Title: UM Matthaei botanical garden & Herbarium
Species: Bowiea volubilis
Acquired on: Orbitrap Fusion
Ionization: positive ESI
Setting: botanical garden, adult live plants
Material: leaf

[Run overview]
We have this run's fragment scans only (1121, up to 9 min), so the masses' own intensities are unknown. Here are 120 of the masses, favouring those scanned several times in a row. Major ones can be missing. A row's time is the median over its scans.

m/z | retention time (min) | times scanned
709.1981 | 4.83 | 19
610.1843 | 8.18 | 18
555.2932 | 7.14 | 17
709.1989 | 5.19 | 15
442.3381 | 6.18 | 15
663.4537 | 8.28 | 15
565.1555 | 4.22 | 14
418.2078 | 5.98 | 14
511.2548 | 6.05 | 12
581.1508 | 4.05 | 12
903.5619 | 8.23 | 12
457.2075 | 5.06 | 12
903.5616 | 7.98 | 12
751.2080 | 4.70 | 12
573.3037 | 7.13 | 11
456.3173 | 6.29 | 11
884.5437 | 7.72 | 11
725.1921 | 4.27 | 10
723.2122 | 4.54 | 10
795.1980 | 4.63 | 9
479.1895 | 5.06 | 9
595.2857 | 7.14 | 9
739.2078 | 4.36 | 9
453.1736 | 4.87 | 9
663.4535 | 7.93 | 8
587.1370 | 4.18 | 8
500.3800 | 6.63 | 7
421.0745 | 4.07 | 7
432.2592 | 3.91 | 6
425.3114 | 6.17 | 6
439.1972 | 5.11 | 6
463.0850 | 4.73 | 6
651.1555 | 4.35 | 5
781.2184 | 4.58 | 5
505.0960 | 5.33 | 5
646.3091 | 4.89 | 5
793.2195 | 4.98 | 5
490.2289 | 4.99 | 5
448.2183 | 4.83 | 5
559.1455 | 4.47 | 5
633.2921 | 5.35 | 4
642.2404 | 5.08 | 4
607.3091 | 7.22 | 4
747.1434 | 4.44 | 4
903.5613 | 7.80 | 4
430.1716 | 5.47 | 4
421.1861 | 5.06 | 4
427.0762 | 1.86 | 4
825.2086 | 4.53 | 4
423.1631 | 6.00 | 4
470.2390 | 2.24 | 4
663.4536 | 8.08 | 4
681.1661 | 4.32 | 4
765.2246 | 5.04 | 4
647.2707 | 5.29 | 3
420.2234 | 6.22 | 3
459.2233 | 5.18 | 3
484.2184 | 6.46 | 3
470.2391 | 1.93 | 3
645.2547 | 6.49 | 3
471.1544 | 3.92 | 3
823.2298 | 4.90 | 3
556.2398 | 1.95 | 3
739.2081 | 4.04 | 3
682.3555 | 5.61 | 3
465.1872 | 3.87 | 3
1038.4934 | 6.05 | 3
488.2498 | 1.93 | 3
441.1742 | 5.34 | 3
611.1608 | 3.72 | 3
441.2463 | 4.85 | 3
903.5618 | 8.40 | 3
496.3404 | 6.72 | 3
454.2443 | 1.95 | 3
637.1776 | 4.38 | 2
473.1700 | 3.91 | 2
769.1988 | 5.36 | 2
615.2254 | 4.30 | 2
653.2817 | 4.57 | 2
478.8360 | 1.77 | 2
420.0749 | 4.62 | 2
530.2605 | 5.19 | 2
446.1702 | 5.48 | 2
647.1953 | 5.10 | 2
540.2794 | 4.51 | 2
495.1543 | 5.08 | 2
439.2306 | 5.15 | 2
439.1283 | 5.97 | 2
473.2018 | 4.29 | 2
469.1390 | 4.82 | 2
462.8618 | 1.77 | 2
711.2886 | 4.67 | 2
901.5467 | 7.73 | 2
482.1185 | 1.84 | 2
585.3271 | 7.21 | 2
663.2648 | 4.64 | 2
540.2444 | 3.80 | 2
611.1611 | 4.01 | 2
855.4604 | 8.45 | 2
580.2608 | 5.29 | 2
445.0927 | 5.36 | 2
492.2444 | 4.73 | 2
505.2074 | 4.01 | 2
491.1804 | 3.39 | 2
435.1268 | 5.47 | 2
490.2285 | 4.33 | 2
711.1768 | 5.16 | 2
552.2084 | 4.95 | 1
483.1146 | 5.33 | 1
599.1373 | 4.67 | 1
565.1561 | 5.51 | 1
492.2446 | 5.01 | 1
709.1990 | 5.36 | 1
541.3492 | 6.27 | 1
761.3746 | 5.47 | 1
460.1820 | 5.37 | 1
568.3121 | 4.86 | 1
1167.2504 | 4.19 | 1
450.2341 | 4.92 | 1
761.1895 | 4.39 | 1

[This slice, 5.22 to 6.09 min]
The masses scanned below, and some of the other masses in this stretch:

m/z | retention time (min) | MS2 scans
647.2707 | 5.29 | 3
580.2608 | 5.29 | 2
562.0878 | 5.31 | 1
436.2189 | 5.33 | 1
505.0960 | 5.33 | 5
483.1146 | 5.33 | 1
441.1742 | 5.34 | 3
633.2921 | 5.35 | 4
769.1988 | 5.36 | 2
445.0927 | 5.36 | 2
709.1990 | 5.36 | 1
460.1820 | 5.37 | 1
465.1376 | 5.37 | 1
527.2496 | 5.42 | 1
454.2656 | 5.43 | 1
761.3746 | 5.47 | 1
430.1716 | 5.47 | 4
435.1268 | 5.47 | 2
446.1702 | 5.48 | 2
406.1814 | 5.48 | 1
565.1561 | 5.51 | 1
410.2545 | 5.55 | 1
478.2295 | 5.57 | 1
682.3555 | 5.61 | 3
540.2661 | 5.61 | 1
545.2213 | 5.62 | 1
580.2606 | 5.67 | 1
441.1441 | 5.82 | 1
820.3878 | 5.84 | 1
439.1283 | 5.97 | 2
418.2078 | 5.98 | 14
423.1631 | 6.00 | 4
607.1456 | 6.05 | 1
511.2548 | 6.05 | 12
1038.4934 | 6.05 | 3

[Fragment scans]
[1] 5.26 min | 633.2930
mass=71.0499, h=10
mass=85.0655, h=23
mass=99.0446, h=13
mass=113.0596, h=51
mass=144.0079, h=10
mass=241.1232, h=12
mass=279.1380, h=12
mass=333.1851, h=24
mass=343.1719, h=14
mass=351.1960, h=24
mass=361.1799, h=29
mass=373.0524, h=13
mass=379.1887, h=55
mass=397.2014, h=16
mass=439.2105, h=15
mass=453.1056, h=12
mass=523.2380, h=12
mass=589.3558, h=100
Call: Likely formula C33H44O12 ([M+H]+, ion C33H45O12+). (p = 0.93). Likely class: Steroids and steroid derivatives.
Fragment ions: 71.0499 C4H7O+; 85.0655 C5H9O+; 99.0446 C5H7O2+; 113.0596 C6H9O2+; 241.1232 C16H17O2+; 279.1380 C19H19O2+; 333.1851 C23H25O2+; 351.1960 C23H27O3+; 361.1799 C24H25O3+; 397.2014 C24H29O5+; 439.2105 C26H31O6+; 453.1056 C20H21O12+

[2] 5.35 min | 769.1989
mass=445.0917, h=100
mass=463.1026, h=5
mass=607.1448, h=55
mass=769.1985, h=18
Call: Mass differences fit C6H10O5 to 607.1448, C12H20O10 to 445.0917. No formula scored well. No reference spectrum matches.

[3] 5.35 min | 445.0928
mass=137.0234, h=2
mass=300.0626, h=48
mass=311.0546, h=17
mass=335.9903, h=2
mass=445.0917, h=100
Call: Candidate ion formulas, none certain: C25H17O8+ 0.73; C20H22NaO8S+ 0.22. The first would be C25H16O8 as [M+H]+. Under C25H17O8+: peaks explained: 311.0546 C17H11O6+, 137.0234 C7H5O3+. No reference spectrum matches.

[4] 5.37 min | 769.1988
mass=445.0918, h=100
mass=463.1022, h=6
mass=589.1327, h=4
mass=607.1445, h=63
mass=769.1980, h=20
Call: Mass differences fit C6H10O5 to 607.1445, C12H20O10 to 445.0918. No formula scored well. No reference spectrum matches.

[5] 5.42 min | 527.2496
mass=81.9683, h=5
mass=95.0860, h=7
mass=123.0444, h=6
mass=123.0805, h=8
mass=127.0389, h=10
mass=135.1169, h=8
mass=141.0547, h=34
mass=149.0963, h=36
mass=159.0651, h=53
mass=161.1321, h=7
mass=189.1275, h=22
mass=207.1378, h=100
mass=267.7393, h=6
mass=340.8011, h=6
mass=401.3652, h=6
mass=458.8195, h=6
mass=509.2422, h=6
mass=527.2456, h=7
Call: Tentative composition C26H39O11+. (p = 0.56).
Fragment ions: 95.0860 C7H11+; 123.0444 C7H7O2+; 123.0805 C8H11O+; 127.0389 C6H7O3+; 135.1169 C10H15+; 141.0547 C7H9O3+; 149.0963 C10H13O+; 159.0651 C7H11O4+; 161.1321 C12H17+; 189.1275 C13H17O+; 207.1378 C13H19O2+; 527.2456 C26H39O11+ precursor

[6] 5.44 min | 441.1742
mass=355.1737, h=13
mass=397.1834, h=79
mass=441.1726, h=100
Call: Likely formula C19H30O10 ([M+Na]+, ion C19H30NaO10+). This scan alone may not settle the call. (p = 0.91).
Fragment ions: 355.1737 C16H28NaO7+ (C3H2O3 lost); 397.1834 C18H30NaO8+ (CO2 lost); 441.1726 C19H30NaO10+ precursor
Structure candidates for C19H30O10 [M+Na]+, most likely first: 0.15 CC(C)C1=CC(OC2OC(COC(=O)CC(=O)O)C(O)C(O)C2O)C(C)(O)CC1; 0.04 C=CC(C)(O)CCC=C(C)COC1OC(COC(=O)CC(=O)O)C(O)C(O)C1O (in silico); 0.81 other

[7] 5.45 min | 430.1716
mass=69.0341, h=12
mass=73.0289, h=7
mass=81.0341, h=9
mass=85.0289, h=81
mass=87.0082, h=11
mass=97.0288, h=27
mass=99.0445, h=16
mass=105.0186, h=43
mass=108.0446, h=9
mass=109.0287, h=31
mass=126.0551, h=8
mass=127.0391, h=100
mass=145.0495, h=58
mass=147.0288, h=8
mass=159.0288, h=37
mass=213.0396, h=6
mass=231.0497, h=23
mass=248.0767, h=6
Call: [M+NH4]+ of C19H24O10; a weak lead is C=CCc1ccc(OC2OC(COC(=O)CC(=O)O)C(O)C(O)C2O)c(OC)c1 or something close to it. (p = 0.50).
Fragment ions: 69.0341 C4H5O+; 73.0289 C3H5O2+; 81.0341 C5H5O+; 85.0289 C4H5O2+; 87.0082 C3H3O3+; 97.0288 C5H5O2+; 99.0445 C5H7O2+; 105.0186 C3H5O4+; 109.0287 C6H5O2+; 127.0391 C6H7O3+; 145.0495 C6H9O4+; 147.0288 C5H7O5+; 159.0288 C6H7O5+; 213.0396 C9H9O6+; 231.0497 C9H11O7+; 248.0767 C9H14NO7+
Structure candidates for C19H24O10 [M+NH4]+, most likely first: 0.26 C=CCc1ccc(OC2OC(COC(=O)CC(=O)O)C(O)C(O)C2O)c(OC)c1; 0.74 other

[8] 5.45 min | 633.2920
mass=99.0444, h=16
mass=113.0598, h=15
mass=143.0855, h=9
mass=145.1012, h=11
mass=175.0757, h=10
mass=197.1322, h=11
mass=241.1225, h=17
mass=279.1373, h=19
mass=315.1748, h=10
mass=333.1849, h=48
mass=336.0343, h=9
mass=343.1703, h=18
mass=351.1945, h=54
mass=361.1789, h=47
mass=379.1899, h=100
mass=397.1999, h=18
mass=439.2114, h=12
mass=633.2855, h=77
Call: Low-mass fragments fit 145.1012 C11H13+, 143.0855 C11H11+, 113.0598 C6H9O2+, 99.0444 C5H7O2+. Candidate ion formulas, none certain: C33H45O12+ 0.32. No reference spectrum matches.

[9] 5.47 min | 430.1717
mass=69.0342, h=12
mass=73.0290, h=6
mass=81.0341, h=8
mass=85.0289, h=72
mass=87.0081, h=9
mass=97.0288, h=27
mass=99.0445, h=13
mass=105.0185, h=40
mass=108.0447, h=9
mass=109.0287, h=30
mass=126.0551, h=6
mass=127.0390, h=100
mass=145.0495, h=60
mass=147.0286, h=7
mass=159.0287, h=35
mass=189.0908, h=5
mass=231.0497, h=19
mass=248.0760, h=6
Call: [M+NH4]+ of C19H24O10; a weak lead is C=CCc1ccc(OC2OC(COC(=O)CC(=O)O)C(O)C(O)C2O)c(OC)c1 or something close to it. (p = 0.50).
Fragment ions: 69.0342 C4H5O+; 73.0290 C3H5O2+; 81.0341 C5H5O+; 85.0289 C4H5O2+; 87.0081 C3H3O3+; 97.0288 C5H5O2+; 99.0445 C5H7O2+; 105.0185 C3H5O4+; 109.0287 C6H5O2+; 127.0390 C6H7O3+; 145.0495 C6H9O4+; 147.0286 C5H7O5+; 159.0287 C6H7O5+; 189.0908 C12H13O2+; 231.0497 C9H11O7+; 248.0760 C9H14NO7+
Structure candidates for C19H24O10 [M+NH4]+, most likely first: 0.26 C=CCc1ccc(OC2OC(COC(=O)CC(=O)O)C(O)C(O)C2O)c(OC)c1; 0.74 other

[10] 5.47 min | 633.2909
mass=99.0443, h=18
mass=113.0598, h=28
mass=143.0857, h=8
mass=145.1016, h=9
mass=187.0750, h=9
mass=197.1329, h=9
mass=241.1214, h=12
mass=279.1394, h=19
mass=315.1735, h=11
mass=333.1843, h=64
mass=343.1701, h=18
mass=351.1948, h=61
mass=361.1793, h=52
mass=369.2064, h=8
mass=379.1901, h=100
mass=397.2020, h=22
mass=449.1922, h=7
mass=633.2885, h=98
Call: Likely formula C33H44O12 ([M+H]+, ion C33H45O12+). (p = 0.94). Likely class: Steroids and steroid derivatives.
Fragment ions: 99.0443 C5H7O2+; 113.0598 C6H9O2+; 143.0857 C11H11+; 145.1016 C11H13+; 187.0750 C12H11O2+; 197.1329 C15H17+; 241.1214 C16H17O2+; 279.1394 C19H19O2+; 315.1735 C23H23O+; 333.1843 C23H25O2+; 343.1701 C24H23O2+; 351.1948 C23H27O3+; 361.1793 C24H25O3+; 369.2064 C23H29O4+; 379.1901 C24H27O4+; 397.2020 C24H29O5+; 633.2885 C33H45O12+ precursor

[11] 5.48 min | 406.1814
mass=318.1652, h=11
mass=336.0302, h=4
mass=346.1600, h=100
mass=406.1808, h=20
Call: Tentative composition C25H25FNO3+. (p = 0.63).
Fragment ions: 318.1652 C22H21FN+ (C3H4O3 lost); 346.1600 C23H21FNO+ (C2H4O2 lost); 406.1808 C25H25FNO3+ precursor
Structure candidates for C25H24FNO3 [M+H]+, most likely first: 0.42 CC(=O)OC1c2c(cc(-c3ccc(C)cc3)n2-c2ccc(F)cc2)C(=O)CC1(C)C; 0.09 CC(=O)OC1c2c(cc(-c3ccc(F)cc3)n2-c2ccc(C)cc2)C(=O)CC1(C)C; 0.49 other

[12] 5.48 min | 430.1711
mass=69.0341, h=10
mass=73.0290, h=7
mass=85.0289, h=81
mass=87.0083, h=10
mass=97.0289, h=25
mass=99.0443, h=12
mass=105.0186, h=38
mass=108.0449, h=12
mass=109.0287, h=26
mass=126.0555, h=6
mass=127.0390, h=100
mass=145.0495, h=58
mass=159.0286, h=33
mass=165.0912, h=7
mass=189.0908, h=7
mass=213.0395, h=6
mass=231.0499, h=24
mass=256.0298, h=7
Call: [M+NH4]+ of C19H24O10; a weak lead is C=CCc1ccc(OC2OC(COC(=O)CC(=O)O)C(O)C(O)C2O)c(OC)c1 or something close to it. (p = 0.50).
Fragment ions: 69.0341 C4H5O+; 73.0290 C3H5O2+; 85.0289 C4H5O2+; 87.0083 C3H3O3+; 97.0289 C5H5O2+; 99.0443 C5H7O2+; 105.0186 C3H5O4+; 109.0287 C6H5O2+; 127.0390 C6H7O3+; 145.0495 C6H9O4+; 159.0286 C6H7O5+; 165.0912 C10H13O2+; 189.0908 C12H13O2+; 213.0395 C9H9O6+; 231.0499 C9H11O7+; 256.0298 C6H10NO10+
Structure candidates for C19H24O10 [M+NH4]+, most likely first: 0.26 C=CCc1ccc(OC2OC(COC(=O)CC(=O)O)C(O)C(O)C2O)c(OC)c1; 0.74 other

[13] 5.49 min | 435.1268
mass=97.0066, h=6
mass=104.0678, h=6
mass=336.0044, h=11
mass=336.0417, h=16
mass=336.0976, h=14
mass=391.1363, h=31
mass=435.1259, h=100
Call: Elutes with scan 7, and the two masses fit one molecule, C19H24O10, as [M+NH4]+ there and [M+Na]+ here. So this ion is probably C19H24NaO10+.
Fragment ions: 391.1363 C18H24NaO8+ (CO2 lost); 435.1259 C19H24NaO10+ precursor
Structure candidates for C19H24O10 [M+Na]+, most likely first: 0.40 C=CCc1ccc(OC2OC(COC(=O)CC(=O)O)C(O)C(O)C2O)c(OC)c1; 0.60 other

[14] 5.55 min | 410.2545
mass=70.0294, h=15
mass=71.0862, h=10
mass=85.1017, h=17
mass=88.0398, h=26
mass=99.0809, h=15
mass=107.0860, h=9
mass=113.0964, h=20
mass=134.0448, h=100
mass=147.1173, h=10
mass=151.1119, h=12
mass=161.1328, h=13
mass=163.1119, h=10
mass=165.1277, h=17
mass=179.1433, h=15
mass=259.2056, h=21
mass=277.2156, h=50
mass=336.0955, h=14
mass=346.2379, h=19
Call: Likely formula C22H35NO6 ([M+H]+, ion C22H36NO6+). (p = 0.89). Likely class: Carboxylic acids and derivatives.
Fragment ions: 70.0294 C3H4NO+; 71.0862 C5H11+; 85.1017 C6H13+; 88.0398 C3H6NO2+; 99.0809 C6H11O+; 107.0860 C8H11+; 113.0964 C7H13O+; 134.0448 C4H8NO4+; 147.1173 C11H15+; 151.1119 C10H15O+; 161.1328 C12H17+; 163.1119 C11H15O+; 165.1277 C11H17O+; 179.1433 C12H19O+; 259.2056 C18H27O+; 277.2156 C18H29O2+; 346.2379 C21H32NO3+ (CH2O2 + H2O lost)

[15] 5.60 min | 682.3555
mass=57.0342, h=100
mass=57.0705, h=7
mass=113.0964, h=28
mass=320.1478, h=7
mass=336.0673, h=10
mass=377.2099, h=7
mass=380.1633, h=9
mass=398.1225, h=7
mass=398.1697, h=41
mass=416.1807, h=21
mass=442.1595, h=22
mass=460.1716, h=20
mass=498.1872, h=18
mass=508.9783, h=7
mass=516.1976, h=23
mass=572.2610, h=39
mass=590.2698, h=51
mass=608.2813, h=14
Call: Low-mass fragments fit 113.0964 C7H13O+, 57.0705 C4H9+, 57.0342 C3H5O+. No formula scored well. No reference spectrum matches.

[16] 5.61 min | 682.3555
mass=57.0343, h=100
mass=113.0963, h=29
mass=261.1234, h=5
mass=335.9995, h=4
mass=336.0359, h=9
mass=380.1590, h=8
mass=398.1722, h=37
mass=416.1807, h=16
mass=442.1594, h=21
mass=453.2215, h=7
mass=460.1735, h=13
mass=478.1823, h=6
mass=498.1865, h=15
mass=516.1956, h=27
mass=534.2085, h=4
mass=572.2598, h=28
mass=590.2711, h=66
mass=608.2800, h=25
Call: Low-mass fragments fit 113.0963 C7H13O+, 57.0343 C3H5O+. No formula scored well. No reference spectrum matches.

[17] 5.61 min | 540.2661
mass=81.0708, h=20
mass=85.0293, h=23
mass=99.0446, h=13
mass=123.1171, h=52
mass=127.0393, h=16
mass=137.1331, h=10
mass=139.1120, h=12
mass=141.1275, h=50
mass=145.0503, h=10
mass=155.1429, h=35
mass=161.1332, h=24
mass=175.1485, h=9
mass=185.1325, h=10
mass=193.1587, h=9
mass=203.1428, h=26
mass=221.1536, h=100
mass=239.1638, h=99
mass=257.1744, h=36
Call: Tentative composition C23H42NO13+. (p = 0.66).
Fragment ions: 81.0708 C6H9+; 85.0293 C4H5O2+; 99.0446 C5H7O2+; 123.1171 C9H15+; 127.0393 C6H7O3+; 137.1331 C10H17+; 139.1120 C9H15O+; 141.1275 C9H17O+; 145.0503 C6H9O4+; 155.1429 C10H19O+; 161.1332 C12H17+; 175.1485 C13H19+; 185.1325 C14H17+; 193.1587 C13H21O+; 203.1428 C14H19O+; 221.1536 C14H21O2+; 239.1638 C14H23O3+; 257.1744 C14H25O4+

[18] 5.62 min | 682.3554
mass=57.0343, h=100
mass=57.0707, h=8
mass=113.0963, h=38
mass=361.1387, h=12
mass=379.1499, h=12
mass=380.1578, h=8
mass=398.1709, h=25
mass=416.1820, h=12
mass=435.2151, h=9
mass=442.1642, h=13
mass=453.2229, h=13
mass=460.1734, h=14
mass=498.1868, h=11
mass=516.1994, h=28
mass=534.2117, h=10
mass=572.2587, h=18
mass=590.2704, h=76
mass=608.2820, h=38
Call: Low-mass fragments fit 113.0963 C7H13O+, 57.0707 C4H9+, 57.0343 C3H5O+. No formula scored well. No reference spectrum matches.

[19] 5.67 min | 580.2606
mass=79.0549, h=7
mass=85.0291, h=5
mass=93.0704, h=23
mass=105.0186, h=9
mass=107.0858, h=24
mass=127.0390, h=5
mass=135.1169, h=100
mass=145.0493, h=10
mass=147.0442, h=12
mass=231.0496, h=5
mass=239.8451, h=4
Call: Likely formula C25H38O14 ([M+NH4]+, ion C25H42NO14+). (p = 0.99). Likely class: Prenol lipids.
Fragment ions: 79.0549 C6H7+; 85.0291 C4H5O2+; 93.0704 C7H9+; 105.0186 C3H5O4+; 107.0858 C8H11+; 127.0390 C6H7O3+; 135.1169 C10H15+; 145.0493 C6H9O4+; 147.0442 C9H7O2+; 231.0496 C9H11O7+

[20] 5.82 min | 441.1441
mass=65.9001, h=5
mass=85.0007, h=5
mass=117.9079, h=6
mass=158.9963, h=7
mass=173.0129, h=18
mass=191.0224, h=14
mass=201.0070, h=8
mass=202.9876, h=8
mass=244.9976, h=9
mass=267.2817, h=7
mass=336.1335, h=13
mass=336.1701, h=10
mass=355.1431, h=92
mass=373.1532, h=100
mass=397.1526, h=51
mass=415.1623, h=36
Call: Mass differences fit C3H2O3 to 355.1431. Candidate ion formulas, none certain: C18H25N4O7S+ 0.21. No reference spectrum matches.

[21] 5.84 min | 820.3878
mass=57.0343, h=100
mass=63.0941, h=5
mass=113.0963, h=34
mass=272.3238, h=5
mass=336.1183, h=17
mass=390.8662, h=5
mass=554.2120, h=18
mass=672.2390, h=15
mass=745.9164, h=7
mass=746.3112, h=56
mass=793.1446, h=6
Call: Low-mass fragments fit 113.0963 C7H13O+, 57.0343 C3H5O+. No formula scored well. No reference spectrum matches.

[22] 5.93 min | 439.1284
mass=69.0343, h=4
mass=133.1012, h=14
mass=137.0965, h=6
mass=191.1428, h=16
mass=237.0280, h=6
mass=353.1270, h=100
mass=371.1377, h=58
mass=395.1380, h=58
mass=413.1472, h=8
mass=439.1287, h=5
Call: Mass differences fit CO2 to 395.1380, C3H2O3 to 353.1270. Low-mass fragments fit 137.0965 C9H13O+, 133.1012 C10H13+. Candidate ion formulas, none certain: C18H23N4O7S+ 0.34; C26H19N2O5+ 0.32. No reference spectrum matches.

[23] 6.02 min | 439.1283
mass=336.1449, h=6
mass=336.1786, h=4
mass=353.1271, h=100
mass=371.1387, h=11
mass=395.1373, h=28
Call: Mass differences fit CO2 to 395.1373, C3H2O3 to 353.1271. Candidate ion formulas, none certain: C18H23N4O7S+ 0.13. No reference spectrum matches.

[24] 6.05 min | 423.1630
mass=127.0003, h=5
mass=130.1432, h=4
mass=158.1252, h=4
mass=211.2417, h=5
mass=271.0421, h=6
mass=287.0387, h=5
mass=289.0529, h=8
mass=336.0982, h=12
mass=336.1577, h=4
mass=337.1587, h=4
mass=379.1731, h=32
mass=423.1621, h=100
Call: Tentative composition C19H28NaO9+. (p = 0.74).
Fragment ions: 127.0003 C3H4NaO4+; 271.0421 C9H12NaO8+; 289.0529 C9H14NaO9+; 336.1577 C18H24O6+•; 379.1731 C18H28NaO7+ (CO2 lost); 423.1621 C19H28NaO9+ precursor

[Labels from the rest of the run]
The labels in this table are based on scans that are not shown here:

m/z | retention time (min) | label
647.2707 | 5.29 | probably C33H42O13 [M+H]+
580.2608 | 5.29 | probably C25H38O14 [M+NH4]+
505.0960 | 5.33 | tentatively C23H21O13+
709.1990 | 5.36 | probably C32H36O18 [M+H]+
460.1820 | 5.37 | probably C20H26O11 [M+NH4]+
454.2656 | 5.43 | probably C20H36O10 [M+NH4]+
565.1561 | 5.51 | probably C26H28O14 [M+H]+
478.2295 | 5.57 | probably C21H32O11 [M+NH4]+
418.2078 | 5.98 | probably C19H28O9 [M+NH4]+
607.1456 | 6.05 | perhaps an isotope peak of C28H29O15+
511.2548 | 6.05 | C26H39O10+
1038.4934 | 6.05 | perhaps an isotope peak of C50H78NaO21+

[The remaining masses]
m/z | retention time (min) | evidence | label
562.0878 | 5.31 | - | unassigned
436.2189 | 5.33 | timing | probably [M+NH4]+ of the molecule that gives 441.1742 (C19H30O10)
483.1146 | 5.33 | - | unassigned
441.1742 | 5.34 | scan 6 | probably C19H30O10 [M+Na]+
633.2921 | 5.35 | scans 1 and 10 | probably C33H44O12 [M+H]+
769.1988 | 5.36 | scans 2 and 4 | unassigned
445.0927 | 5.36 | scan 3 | unassigned
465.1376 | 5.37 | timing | probably [M+Na]+ of the molecule that gives 460.1820 (C20H26O11)
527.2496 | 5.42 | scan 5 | tentatively C26H39O11+
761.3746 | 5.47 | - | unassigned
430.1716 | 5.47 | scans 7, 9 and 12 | tentatively C=CCc1ccc(OC2OC(COC(=O)CC(=O)O)C(O)C(O)C2O)c(OC)c1 or an isomer, C19H24O10 [M+NH4]+
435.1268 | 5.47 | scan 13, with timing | probably [M+Na]+ of the molecule that gives 430.1716 (C19H24O10)
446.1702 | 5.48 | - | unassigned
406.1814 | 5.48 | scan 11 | tentatively C25H25FNO3+
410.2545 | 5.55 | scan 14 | probably C22H35NO6 [M+H]+
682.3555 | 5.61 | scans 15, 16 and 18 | unassigned
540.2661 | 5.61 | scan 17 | tentatively C23H42NO13+
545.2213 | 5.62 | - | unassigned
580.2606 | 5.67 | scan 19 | probably C25H38O14 [M+NH4]+
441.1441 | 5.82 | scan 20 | unassigned
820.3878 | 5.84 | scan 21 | unassigned
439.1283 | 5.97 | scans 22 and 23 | unassigned
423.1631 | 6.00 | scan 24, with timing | probably [M+Na]+ of the molecule that gives 418.2078 (C19H28O9)

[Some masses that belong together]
- At 5.34 min, 2 masses probably come from one molecule, C19H30O10: 441.1742 [M+Na]+ and 436.2189 [M+NH4]+.
- At 5.37 min, 2 masses probably come from one molecule, C20H26O11: 460.1820 [M+NH4]+ and 465.1376 [M+Na]+.
- At 5.47 min, 2 masses probably come from one molecule, tentatively C=CCc1ccc(OC2OC(COC(=O)CC(=O)O)C(O)C(O)C2O)c(OC)c1 or an isomer (C19H24O10): 430.1716 [M+NH4]+ and 435.1268 [M+Na]+.
- At 5.98 min, 2 masses probably come from one molecule, C19H28O9: 418.2078 [M+NH4]+ and 423.1631 [M+Na]+.